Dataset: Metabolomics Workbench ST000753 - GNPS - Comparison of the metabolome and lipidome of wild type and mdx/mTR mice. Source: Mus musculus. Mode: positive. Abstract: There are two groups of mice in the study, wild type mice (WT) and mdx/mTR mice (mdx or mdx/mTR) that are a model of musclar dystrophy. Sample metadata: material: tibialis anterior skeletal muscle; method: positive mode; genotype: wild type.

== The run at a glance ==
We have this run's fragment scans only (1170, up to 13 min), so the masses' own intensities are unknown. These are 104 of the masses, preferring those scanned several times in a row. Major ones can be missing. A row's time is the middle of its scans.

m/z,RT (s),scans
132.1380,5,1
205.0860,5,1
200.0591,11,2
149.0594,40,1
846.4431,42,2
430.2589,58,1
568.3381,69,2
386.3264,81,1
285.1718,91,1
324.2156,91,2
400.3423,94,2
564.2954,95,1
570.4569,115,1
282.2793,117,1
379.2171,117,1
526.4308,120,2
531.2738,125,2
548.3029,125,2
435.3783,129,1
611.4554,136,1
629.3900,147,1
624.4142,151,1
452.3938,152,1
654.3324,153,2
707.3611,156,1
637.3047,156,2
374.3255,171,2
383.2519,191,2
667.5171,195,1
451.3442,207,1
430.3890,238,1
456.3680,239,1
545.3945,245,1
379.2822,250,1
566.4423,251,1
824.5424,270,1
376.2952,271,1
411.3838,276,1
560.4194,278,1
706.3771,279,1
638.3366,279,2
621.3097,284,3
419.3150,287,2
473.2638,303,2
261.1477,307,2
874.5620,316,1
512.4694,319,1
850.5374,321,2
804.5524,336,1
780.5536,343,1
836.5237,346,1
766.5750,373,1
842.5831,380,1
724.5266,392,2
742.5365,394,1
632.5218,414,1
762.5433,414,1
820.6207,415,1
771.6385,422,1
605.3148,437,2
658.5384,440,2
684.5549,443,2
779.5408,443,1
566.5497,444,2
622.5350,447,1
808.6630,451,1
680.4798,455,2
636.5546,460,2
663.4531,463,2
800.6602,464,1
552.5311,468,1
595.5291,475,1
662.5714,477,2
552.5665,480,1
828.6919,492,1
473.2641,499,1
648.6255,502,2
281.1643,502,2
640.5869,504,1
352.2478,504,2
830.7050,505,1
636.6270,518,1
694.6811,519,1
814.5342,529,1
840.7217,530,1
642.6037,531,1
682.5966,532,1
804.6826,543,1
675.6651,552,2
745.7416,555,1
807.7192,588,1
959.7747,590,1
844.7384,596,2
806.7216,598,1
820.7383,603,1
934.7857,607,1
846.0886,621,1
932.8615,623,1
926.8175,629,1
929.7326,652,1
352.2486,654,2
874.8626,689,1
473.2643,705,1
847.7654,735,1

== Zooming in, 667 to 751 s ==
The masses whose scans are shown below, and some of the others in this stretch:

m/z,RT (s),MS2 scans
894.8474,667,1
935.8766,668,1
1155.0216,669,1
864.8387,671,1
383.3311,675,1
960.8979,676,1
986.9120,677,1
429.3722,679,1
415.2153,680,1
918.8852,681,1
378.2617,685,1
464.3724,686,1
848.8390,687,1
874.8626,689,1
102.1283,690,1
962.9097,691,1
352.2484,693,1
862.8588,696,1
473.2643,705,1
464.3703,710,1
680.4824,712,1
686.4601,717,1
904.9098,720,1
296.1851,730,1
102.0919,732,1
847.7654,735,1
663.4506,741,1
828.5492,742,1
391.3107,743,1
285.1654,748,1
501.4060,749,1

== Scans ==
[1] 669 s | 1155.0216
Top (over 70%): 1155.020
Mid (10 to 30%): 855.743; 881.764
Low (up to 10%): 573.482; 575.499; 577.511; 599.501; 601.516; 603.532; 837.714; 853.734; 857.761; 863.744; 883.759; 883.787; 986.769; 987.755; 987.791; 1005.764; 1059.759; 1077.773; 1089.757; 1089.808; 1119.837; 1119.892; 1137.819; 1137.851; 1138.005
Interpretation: The ion is C73H136NO8+.

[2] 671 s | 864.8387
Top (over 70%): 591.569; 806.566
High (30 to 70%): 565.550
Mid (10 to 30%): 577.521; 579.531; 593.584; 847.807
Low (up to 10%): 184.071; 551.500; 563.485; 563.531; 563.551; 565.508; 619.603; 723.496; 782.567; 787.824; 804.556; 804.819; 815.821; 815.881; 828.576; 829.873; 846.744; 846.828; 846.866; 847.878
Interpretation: Best ion formula, uncertain: C55H110NO5+.

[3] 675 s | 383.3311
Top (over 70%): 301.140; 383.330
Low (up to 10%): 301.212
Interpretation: Best ion formula, uncertain: C27H43O+. The call may need more than this one scan.

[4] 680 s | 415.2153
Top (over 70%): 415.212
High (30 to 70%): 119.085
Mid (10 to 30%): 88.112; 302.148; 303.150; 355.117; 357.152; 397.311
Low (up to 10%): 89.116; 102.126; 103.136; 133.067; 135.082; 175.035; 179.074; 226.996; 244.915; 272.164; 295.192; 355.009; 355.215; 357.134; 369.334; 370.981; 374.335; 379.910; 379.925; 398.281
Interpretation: Low-mass fragments fit 119.085 C9H11+, 88.112 C5H14N+. No formula scored well. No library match.

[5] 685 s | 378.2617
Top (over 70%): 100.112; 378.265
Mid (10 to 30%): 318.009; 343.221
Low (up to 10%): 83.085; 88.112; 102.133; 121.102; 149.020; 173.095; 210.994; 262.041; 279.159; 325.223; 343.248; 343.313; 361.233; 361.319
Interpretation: Best ion formula, uncertain: C22H36NO4+. A better scan would help confirm this. (p = 0.78).
Peaks: m/z 378.265 precursor; m/z 325.223 C18H31NO4+•; m/z 121.102 C9H13+; m/z 100.112 C6H14N+; m/z 88.112 C5H14N+; m/z 83.085 C6H11+

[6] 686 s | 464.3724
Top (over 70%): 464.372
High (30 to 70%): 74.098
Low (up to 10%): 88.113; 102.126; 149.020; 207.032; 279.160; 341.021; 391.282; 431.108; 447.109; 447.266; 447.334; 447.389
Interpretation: Best ion formula, uncertain: C28H50NO4+. A better scan would help confirm this.

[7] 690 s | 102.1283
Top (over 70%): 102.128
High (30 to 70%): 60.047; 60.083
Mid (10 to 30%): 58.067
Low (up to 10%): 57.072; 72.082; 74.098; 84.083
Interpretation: Best ion formula, uncertain: C6H16N+.

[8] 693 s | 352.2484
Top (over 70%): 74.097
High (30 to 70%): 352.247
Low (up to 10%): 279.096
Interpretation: The ion is C20H34NO4+. A better scan would help confirm this.

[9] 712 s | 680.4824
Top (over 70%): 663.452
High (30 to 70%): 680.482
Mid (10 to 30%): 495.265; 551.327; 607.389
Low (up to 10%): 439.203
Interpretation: Likely Tris(2,4-di-tert-butylphenyl)phosphate, CC(C)(C)c1ccc(OP(=O)(Oc2ccc(C(C)(C)C)cc2C(C)(C)C)Oc2ccc(C(C)(C)C)cc2C(C)(C)C)c(C(C)(C)C)c1 or a close isomer (C42H63O4P, [M+NH4]+). (p = 0.75). Likely class: Organic phosphoric acids and derivatives.
Peaks: m/z 680.482 precursor; m/z 663.452 C42H64O4P+ loss of NH3; m/z 607.389 C38H56O4P+ loss of C4H11N; m/z 551.327 C34H48O4P+; m/z 495.265 C30H40O4P+
Structure candidates for C42H63O4P [M+NH4]+, most likely first: 36% Tris(2,4-di-tert-butylphenyl)phosphate, CC(C)(C)c1ccc(OP(=O)(Oc2ccc(C(C)(C)C)cc2C(C)(C)C)Oc2ccc(C(C)(C)C)cc2C(C)(C)C)c(C(C)(C)C)c1; 64% something else

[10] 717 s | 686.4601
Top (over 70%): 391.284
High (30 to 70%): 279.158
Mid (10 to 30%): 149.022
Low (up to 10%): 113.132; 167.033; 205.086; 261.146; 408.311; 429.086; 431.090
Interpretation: Formula candidates: C38H65NNaO8+ 0.11. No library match.

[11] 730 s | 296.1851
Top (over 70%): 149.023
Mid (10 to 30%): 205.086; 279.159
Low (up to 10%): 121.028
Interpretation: Likely Dibutyl phthalate, CCCCOC(=O)c1ccccc1C(=O)OCCCC or a close isomer (C16H22O4, [M+NH4]+). (p = 0.90). Likely class: Benzene and substituted derivatives.
Peaks: m/z 279.159 C16H23O4+ loss of NH3; m/z 149.023 C8H5O3+
Structure candidates for C16H22O4 [M+NH4]+, most likely first: 45% Dibutyl phthalate, CCCCOC(=O)c1ccccc1C(=O)OCCCC; 3% Diisobutyl phthalate, CC(C)COC(=O)c1ccccc1C(=O)OCC(C)C; 52% something else

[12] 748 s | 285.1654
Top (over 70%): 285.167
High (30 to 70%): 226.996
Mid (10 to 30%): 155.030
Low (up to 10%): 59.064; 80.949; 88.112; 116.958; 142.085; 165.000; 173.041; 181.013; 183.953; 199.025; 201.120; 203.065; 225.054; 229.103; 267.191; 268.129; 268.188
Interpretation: Losses from the precursor: C4H8 to 229.103. Low-mass fragments fit 88.112 C5H14N+. No formula scored well. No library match.

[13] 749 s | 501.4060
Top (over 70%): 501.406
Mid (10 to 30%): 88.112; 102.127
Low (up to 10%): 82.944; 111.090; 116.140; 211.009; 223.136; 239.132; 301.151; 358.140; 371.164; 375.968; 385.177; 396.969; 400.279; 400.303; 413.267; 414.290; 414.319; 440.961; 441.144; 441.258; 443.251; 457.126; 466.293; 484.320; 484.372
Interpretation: Low-mass fragments fit 102.127 C6H16N+, 88.112 C5H14N+. No formula scored well. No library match.

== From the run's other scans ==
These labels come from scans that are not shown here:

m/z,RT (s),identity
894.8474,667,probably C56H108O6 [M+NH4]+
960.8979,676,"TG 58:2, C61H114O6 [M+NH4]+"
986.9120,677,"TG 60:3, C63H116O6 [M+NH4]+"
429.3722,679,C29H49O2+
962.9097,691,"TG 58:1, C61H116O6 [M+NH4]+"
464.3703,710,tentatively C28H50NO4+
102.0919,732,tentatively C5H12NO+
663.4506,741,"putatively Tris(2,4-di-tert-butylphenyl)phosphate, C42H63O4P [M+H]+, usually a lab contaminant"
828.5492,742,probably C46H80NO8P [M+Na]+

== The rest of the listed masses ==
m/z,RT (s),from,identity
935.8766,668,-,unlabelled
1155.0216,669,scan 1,probably C73H136NO8+
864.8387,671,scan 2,tentatively C55H110NO5+
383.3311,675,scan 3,tentatively C27H43O+
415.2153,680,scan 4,unlabelled
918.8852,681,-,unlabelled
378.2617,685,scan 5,tentatively C22H36NO4+
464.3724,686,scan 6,tentatively C28H50NO4+
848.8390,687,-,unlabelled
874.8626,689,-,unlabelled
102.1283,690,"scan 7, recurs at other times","tentatively C6H16N+ (perhaps background, or a peak's tail)"
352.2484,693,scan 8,probably C20H34NO4+
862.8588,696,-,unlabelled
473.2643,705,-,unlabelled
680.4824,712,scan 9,"likely Tris(2,4-di-tert-butylphenyl)phosphate or an isomer, C42H63O4P [M+NH4]+, usually a lab contaminant"
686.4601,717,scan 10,unlabelled
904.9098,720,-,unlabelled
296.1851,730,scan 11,"likely Dibutyl phthalate or an isomer, C16H22O4 [M+NH4]+, usually a lab contaminant"
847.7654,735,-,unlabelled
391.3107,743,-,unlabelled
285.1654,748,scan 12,unlabelled
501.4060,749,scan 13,unlabelled